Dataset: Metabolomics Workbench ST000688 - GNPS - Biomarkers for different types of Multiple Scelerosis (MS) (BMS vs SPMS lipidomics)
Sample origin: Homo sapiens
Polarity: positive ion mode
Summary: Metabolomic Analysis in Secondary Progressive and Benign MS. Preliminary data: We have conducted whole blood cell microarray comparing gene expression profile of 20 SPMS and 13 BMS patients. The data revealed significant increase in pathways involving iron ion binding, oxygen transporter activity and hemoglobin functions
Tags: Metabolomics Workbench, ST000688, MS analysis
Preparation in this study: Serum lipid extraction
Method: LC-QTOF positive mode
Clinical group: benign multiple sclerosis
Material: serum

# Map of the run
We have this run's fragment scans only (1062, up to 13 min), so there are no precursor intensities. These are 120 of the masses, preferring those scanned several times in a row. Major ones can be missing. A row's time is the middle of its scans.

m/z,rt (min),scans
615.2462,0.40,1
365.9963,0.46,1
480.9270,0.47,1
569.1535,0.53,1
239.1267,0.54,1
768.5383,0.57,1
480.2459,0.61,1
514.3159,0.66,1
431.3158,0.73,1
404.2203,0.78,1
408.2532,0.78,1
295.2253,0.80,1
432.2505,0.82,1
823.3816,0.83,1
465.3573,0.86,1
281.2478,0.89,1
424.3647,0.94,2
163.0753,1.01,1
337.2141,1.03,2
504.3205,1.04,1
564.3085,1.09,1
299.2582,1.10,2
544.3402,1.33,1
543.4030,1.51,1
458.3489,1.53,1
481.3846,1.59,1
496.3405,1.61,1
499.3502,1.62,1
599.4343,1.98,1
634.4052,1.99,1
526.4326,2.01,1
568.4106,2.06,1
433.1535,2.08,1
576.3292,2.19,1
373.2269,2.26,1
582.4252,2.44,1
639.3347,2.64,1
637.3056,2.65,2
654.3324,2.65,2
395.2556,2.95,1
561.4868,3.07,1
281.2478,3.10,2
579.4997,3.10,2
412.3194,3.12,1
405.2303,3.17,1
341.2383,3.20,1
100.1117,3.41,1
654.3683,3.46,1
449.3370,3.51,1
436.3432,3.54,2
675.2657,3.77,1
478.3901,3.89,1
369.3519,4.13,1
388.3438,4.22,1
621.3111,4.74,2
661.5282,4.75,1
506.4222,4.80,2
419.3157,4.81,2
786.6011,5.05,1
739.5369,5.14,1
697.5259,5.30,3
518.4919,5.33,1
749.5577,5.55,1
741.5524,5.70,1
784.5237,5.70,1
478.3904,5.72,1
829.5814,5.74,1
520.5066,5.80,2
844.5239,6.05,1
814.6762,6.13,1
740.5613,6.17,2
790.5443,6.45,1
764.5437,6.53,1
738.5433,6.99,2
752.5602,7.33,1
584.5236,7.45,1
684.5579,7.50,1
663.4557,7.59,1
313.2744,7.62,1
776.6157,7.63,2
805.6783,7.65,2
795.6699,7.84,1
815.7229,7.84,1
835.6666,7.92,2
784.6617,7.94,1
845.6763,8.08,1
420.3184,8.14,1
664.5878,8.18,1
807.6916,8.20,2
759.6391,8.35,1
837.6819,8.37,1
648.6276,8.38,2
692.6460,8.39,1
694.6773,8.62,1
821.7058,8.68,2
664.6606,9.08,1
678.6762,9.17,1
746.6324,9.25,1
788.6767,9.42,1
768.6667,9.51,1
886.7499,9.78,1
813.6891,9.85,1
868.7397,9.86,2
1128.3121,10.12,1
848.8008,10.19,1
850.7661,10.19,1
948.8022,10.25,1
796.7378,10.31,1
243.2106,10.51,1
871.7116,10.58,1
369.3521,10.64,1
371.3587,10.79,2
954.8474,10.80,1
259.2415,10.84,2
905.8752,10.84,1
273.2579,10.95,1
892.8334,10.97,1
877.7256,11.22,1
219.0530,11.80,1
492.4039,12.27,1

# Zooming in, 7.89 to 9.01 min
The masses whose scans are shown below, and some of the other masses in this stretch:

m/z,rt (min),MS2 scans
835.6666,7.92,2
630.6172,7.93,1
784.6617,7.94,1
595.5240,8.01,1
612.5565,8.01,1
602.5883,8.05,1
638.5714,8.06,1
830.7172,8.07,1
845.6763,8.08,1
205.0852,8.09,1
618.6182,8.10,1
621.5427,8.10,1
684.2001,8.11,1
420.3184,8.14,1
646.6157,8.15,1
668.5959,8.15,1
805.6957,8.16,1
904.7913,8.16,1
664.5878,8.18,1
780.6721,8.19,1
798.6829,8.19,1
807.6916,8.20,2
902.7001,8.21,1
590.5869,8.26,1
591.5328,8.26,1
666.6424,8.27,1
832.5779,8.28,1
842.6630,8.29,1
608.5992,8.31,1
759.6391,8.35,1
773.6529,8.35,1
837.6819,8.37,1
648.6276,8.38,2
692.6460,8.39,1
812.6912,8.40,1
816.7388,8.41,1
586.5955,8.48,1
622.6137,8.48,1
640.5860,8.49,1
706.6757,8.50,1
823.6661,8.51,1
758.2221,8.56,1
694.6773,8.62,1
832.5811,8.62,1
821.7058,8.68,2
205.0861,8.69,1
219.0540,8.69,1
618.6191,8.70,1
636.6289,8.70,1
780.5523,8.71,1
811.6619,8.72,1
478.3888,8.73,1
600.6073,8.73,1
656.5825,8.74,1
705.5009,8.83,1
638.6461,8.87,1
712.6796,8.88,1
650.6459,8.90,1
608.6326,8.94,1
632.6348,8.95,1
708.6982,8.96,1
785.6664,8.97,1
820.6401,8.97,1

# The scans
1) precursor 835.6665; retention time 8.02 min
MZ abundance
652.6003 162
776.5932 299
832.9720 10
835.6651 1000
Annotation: Likely the lipid SM 42:2;O2 (C47H93N2O6P, [M+Na]+).
Peak assignments:
  835.6651 C47H93N2NaO6P+ precursor
  776.5932 C44H84NNaO6P+

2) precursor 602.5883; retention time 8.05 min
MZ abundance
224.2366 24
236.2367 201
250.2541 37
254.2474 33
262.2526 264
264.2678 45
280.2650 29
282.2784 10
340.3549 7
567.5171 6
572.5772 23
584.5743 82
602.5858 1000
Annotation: Composition C40H76NO2+; not identified further.
Peak assignments:
  602.5858 C40H76NO2+ precursor
  584.5743 C40H74NO+
  572.5772 C39H74NO+
  264.2678 C18H34N+
  262.2526 C18H32N+
  254.2474 C16H32NO+
  236.2367 C16H30N+
  224.2366 C15H30N+

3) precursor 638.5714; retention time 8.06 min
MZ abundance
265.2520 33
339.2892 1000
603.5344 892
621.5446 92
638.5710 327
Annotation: Level 3: DG 18:1_18:1 | C39H72O5 | [M+NH4]+.
Peak assignments:
  638.5710 C39H76NO5+ precursor
  621.5446 C39H73O5+
  603.5344 C39H71O4+
  339.2892 C21H39O3+

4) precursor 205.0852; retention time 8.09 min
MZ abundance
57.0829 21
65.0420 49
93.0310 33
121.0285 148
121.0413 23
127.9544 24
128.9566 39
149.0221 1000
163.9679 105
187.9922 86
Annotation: Likely Monobutyl phthalate, CCCCOC(=O)c1ccccc1C(=O)O or a close isomer (C12H14O4, [M+H-H2O]+).
Structure candidates for C12H14O4 [M+H-H2O]+, most likely first:
  Monobutyl phthalate, CCCCOC(=O)c1ccccc1C(=O)O: 39%
  other: 61%
Peak assignments:
  149.0221 C8H5O3+
  121.0285 C7H5O2+

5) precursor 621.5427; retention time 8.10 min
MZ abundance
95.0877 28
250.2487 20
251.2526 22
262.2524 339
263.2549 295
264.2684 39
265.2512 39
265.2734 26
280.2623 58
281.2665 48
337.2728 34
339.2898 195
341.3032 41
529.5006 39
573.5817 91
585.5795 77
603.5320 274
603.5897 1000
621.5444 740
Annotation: Elutes with scan 3, and the two masses fit one molecule, C39H72O5, as [M+NH4]+ there and [M+H]+ here. So this ion is probably C39H73O5+.

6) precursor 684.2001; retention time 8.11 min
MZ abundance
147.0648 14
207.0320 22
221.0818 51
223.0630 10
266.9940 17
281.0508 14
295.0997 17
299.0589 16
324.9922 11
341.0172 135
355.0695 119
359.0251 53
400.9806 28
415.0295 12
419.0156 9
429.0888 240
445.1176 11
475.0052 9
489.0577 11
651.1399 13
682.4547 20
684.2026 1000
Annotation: Reads as siloxane background ion.

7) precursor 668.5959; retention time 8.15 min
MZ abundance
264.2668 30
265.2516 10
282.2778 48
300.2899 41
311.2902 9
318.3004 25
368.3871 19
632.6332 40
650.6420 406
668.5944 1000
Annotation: Composition C42H79NNaO3+; not identified further. Another ion of the same compound would help confirm this.

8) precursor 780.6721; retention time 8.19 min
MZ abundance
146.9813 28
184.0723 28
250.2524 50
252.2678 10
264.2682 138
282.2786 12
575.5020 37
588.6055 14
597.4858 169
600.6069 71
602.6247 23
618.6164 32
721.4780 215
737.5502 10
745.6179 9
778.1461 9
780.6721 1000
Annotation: Tentative composition C47H90NO7+.

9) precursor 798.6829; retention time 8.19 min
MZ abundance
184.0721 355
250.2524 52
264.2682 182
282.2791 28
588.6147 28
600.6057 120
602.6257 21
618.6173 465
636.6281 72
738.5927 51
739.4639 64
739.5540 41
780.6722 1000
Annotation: Neutral losses: H2O to 780.6722, C6H12O6 to 618.6173. No formula scored well. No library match.

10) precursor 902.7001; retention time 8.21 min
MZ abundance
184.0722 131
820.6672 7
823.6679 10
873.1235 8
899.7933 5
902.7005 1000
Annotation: C54H97NO7P+; most likely C54H96NO7P as [M+H]+. No structure assigned. A better scan would help confirm this.
Peak assignments:
  902.7005 C54H97NO7P+ precursor
  823.6679 C53H92O4P+
  184.0722 C5H15NO4P+

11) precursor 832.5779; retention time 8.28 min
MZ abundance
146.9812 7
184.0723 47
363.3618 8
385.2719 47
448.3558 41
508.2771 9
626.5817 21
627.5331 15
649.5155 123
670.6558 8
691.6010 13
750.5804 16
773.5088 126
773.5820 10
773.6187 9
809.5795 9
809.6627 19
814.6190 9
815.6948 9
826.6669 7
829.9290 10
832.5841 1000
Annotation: C46H84NNaO8P+; most likely C46H84NO8P as [M+Na]+. No structure assigned. A better scan would help confirm this.
Peak assignments:
  832.5841 C46H84NNaO8P+ precursor
  773.5820 C45H83NaO6P+
  773.5088 C43H75NaO8P+
  508.2771 C25H44NNaO6P+
  363.3618 C25H47O+
  146.9812 C2H5NaO4P+

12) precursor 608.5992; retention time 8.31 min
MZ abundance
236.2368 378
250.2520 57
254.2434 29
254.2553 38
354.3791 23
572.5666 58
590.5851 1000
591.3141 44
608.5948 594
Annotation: Tentatively the lipid Cer 39:1;O2 (C39H77NO3, [M+H]+).
Peak assignments:
  608.5948 C39H78NO3+ precursor
  590.5851 C39H76NO2+
  250.2520 C17H32N+
  236.2368 C16H30N+

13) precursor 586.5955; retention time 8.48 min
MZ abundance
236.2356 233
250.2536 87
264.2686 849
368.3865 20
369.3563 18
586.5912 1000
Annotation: Tentative composition C40H76NO+. A better scan would help confirm this.
Peak assignments:
  586.5912 C40H76NO+ precursor
  264.2686 C18H34N+
  250.2536 C17H32N+
  236.2356 C16H30N+

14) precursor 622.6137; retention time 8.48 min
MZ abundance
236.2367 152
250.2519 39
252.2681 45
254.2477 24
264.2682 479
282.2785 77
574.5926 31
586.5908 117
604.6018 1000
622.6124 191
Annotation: Lipid: Cer 40:1;O2 (C40H79NO3, [M+H]+).
Peak assignments:
  622.6124 C40H80NO3+ precursor
  604.6018 C40H78NO2+
  586.5908 C40H76NO+
  282.2785 C18H36NO+
  264.2682 C18H34N+
  252.2681 C17H34N+
  236.2367 C16H30N+

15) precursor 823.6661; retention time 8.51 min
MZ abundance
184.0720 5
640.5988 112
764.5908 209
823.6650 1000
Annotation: C46H93N2NaO6P+; most likely C46H93N2O6P as [M+Na]+. No structure assigned.
Peak assignments:
  823.6650 C46H93N2NaO6P+ precursor
  764.5908 C43H84NNaO6P+

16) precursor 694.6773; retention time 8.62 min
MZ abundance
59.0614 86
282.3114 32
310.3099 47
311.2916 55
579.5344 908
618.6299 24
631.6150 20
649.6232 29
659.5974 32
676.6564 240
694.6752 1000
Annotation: Reads as inorganic or metal-containing ion.

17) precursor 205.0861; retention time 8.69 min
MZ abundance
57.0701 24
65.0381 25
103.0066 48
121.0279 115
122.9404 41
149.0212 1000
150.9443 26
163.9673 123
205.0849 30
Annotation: Composition C12H13O3+; not identified further. Some main peaks are unassigned, so the spectrum may be mixed.

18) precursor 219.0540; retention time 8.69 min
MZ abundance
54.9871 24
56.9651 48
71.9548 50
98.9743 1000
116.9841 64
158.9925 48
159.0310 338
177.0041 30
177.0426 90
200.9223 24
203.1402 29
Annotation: Reads as metal adduct ion.

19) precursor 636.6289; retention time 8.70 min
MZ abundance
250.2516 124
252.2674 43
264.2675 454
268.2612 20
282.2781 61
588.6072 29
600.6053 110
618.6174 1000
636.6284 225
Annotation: Level 3: Cer 18:1;O2/23:0 | C41H81NO3 | [M+H]+. Double-bond positions are not determined.
Peak assignments:
  636.6284 C41H82NO3+ precursor
  618.6174 C41H80NO2+
  600.6053 C41H78NO+
  282.2781 C18H36NO+
  264.2675 C18H34N+
  252.2674 C17H34N+
  250.2516 C17H32N+

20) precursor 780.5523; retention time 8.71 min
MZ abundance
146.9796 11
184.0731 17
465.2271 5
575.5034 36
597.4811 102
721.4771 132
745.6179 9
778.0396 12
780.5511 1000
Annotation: C42H80NNaO8P+; most likely C42H80NO8P as [M+Na]+. No structure assigned. Likely class: Glycerophospholipids. A better scan would help confirm this.
Peak assignments:
  780.5511 C42H80NNaO8P+ precursor
  721.4771 C39H71NaO8P+
  575.5034 C37H67O4+

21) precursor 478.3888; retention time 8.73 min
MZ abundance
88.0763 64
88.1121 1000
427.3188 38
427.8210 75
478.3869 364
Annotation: Tentative composition C29H52NO4+.
Peak assignments:
  478.3869 C29H52NO4+ precursor
  88.1121 C5H14N+
  88.0763 C4H10NO+

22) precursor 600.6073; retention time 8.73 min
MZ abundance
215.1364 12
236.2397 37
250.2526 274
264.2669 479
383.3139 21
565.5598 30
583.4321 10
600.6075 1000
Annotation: Comes out with scan 19, and together they fit one molecule, C41H81NO3, as [M+H]+ there and [M+H-2H2O]+ here. So this ion is probably C41H78NO+.
Peak assignments:
  600.6075 C41H78NO+ precursor
  264.2669 C18H34N+
  250.2526 C17H32N+

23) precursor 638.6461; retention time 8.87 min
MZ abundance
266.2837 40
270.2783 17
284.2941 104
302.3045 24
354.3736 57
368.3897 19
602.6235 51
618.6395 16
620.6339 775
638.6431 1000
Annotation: Likely the lipid Cer 41:0;O2 (C41H83NO3, [M+H]+).
Peak assignments:
  638.6431 C41H84NO3+ precursor
  620.6339 C41H82NO2+
  602.6235 C41H80NO+
  354.3736 C23H48NO+
  284.2941 C18H38NO+
  266.2837 C18H36N+

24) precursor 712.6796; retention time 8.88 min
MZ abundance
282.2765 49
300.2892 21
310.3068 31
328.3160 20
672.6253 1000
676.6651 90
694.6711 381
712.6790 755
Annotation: Tentative composition C44H90NO5+.

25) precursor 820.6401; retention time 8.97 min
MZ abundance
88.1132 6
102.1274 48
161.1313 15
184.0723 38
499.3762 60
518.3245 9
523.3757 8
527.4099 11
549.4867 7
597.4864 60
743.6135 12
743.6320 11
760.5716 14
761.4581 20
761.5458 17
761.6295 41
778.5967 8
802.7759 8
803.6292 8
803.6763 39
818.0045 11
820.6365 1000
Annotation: By mass alone: 161.1313 C12H17+, 102.1274 C6H16N+. No formula scored well. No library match.

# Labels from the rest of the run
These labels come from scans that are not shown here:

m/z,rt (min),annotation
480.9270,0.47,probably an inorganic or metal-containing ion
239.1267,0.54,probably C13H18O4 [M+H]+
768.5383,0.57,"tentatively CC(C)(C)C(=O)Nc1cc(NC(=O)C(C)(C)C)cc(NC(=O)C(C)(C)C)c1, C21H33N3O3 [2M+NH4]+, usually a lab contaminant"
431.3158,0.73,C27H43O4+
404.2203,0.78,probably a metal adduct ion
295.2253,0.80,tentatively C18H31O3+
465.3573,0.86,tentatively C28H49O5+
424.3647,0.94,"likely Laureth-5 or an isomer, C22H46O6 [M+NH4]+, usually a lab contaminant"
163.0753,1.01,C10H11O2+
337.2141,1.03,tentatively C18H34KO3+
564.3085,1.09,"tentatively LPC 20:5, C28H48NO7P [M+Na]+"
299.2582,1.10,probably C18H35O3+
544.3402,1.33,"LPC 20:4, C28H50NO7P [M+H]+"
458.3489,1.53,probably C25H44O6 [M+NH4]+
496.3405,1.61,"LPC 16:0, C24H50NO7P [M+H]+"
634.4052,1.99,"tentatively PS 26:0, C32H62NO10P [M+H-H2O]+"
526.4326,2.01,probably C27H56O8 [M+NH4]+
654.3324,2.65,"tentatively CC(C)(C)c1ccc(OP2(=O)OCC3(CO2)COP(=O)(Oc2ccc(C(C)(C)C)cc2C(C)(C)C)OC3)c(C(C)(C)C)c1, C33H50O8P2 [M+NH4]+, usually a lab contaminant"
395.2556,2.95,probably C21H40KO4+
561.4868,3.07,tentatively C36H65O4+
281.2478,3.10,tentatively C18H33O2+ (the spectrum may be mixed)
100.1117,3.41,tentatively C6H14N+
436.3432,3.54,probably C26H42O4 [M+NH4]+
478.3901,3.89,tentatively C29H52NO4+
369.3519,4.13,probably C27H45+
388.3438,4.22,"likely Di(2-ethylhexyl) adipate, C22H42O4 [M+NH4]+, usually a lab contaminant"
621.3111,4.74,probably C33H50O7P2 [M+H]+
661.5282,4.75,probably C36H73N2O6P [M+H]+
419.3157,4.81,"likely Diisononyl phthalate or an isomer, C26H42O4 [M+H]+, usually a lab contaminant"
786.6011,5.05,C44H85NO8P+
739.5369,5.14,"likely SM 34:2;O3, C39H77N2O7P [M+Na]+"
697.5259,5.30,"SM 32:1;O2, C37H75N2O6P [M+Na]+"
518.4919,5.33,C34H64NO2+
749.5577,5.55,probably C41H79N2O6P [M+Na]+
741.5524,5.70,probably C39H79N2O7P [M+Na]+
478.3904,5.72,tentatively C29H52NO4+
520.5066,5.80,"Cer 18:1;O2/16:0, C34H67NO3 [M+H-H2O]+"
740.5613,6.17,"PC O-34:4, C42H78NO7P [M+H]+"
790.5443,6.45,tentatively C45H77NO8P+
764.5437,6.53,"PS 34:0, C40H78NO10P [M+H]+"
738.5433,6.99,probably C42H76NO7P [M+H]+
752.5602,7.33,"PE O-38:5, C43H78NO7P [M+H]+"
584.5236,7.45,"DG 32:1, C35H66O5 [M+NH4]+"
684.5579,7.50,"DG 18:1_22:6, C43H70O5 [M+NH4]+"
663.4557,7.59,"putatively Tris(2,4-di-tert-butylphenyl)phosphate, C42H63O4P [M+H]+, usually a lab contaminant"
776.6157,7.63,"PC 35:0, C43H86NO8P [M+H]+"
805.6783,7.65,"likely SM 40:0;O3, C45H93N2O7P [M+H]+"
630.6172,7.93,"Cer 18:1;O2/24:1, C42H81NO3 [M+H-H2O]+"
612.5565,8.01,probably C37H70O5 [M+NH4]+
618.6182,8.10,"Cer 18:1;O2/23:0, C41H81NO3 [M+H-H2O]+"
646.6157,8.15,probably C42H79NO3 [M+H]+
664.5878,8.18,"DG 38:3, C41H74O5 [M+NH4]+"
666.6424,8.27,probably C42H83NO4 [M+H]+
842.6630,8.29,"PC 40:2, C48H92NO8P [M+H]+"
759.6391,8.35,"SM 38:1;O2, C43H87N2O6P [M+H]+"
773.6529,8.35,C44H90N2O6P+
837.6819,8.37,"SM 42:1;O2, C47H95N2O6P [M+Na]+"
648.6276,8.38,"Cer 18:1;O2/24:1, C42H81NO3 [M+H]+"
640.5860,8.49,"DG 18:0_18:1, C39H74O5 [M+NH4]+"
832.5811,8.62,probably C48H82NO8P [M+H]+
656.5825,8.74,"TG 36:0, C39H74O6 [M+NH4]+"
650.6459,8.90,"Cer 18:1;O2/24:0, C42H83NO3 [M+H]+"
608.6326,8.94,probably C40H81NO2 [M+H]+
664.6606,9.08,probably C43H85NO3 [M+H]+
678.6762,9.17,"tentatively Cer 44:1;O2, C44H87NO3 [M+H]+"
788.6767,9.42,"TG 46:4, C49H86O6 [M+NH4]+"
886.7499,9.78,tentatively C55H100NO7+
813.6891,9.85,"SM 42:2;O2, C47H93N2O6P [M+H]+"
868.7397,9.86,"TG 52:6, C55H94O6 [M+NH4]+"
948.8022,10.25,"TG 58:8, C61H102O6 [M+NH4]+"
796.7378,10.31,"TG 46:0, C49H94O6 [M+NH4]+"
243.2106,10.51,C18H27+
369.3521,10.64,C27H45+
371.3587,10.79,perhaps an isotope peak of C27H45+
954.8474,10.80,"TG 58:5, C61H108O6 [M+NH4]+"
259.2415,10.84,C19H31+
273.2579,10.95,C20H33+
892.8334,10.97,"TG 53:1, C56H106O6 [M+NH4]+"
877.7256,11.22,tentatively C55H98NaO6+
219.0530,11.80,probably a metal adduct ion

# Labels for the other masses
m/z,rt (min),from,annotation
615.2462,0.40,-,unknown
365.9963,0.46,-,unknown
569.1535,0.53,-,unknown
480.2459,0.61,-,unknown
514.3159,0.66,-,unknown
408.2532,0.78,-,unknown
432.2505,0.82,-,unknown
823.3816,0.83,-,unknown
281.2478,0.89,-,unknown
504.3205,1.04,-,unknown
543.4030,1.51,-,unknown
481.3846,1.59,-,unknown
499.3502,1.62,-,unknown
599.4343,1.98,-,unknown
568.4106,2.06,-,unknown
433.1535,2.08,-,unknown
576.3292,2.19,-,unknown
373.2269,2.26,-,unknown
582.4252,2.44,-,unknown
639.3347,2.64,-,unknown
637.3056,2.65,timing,"probably [M+H]+ of the molecule that gives 654.3324 (C33H50O8P2), usually a lab contaminant"
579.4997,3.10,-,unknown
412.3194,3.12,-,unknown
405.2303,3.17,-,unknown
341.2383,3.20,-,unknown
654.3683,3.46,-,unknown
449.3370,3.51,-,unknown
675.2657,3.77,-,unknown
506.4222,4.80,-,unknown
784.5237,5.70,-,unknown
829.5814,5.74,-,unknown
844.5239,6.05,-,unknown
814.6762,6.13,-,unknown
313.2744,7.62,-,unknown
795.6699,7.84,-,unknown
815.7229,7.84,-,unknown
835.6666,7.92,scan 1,"likely SM 42:2;O2, C47H93N2O6P [M+Na]+"
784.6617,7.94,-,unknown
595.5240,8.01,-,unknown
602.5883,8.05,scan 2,C40H76NO2+
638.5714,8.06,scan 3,"DG 18:1_18:1, C39H72O5 [M+NH4]+"
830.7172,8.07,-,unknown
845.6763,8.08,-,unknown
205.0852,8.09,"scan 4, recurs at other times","likely Monobutyl phthalate or an isomer, C12H14O4 [M+H-H2O]+, usually a lab contaminant (perhaps background, or a peak's tail)"
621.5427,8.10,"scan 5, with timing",probably [M+H]+ of the molecule that gives 638.5714 (DG 18:1_18:1)
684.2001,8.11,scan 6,probably a siloxane background ion
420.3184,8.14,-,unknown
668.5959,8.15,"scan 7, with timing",probably [M+Na]+ of the molecule that gives 646.6157 (C42H79NO3)
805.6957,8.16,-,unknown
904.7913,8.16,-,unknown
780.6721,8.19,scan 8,tentatively C47H90NO7+
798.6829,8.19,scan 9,unknown
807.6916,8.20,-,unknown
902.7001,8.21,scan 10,probably C54H96NO7P [M+H]+
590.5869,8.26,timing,probably [M+H-H2O]+ of the molecule that gives 608.5992 (tentatively Cer 39:1;O2)
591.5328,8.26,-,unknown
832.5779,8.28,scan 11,probably C46H84NO8P [M+Na]+
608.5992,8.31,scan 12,"tentatively Cer 39:1;O2, C39H77NO3 [M+H]+"
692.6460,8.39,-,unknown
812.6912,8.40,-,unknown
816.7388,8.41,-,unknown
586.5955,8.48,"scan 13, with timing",probably [M+H-2H2O]+ of the molecule that gives 622.6137 (Cer 40:1;O2)
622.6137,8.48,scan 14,"Cer 40:1;O2, C40H79NO3 [M+H]+"
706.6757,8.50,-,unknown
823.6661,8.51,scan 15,probably C46H93N2O6P [M+Na]+
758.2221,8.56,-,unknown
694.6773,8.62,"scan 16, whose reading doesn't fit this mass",unknown
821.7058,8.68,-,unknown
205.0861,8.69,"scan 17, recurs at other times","probably C12H13O3+ (the spectrum may be mixed) (perhaps background, or a peak's tail)"
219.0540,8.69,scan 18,probably a metal adduct ion
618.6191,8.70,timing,probably [M+H-H2O]+ of the molecule that gives 636.6289 (Cer 18:1;O2/23:0)
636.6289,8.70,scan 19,"Cer 18:1;O2/23:0, C41H81NO3 [M+H]+"
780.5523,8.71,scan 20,probably C42H80NO8P [M+Na]+
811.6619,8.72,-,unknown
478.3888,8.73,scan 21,tentatively C29H52NO4+
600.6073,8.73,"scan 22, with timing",probably [M+H-2H2O]+ of the molecule that gives 636.6289 (Cer 18:1;O2/23:0)
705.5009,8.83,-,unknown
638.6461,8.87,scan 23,"likely Cer 41:0;O2, C41H83NO3 [M+H]+"
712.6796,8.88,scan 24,tentatively C44H90NO5+
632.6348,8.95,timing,probably [M+H-H2O]+ of the molecule that gives 650.6459 (Cer 18:1;O2/24:0)
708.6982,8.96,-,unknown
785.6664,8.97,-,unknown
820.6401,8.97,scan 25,unknown
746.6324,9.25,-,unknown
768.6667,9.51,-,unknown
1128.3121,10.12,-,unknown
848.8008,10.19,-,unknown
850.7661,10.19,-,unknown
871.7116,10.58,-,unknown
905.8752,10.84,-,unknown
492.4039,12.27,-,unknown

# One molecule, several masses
- At 2.65 min, 2 masses probably come from one molecule, tentatively CC(C)(C)c1ccc(OP2(=O)OCC3(CO2)COP(=O)(Oc2ccc(C(C)(C)C)cc2C(C)(C)C)OC3)c(C(C)(C)C)c1 (C33H50O8P2), usually a lab contaminant: 654.3324 [M+NH4]+ and 637.3056 [M+H]+.
- At 8.06 min, 2 masses probably come from one molecule, DG 18:1_18:1 (C39H72O5): 638.5714 [M+NH4]+ and 621.5427 [M+H]+.
- At 8.15 min, 2 masses probably come from one molecule, C42H79NO3: 646.6157 [M+H]+ and 668.5959 [M+Na]+.
- At 8.31 min, 2 masses probably come from one molecule, tentatively Cer 39:1;O2 (C39H77NO3): 608.5992 [M+H]+ and 590.5869 [M+H-H2O]+.
- At 8.48 min, 2 masses probably come from one molecule, Cer 40:1;O2 (C40H79NO3): 622.6137 [M+H]+ and 586.5955 [M+H-2H2O]+.
- At 8.70 min, 3 masses probably come from one molecule, Cer 18:1;O2/23:0 (C41H81NO3): 636.6289 [M+H]+, 618.6191 [M+H-H2O]+ and 600.6073 [M+H-2H2O]+.
- At 8.90 min, 2 masses probably come from one molecule, Cer 18:1;O2/24:0 (C42H83NO3): 650.6459 [M+H]+ and 632.6348 [M+H-H2O]+.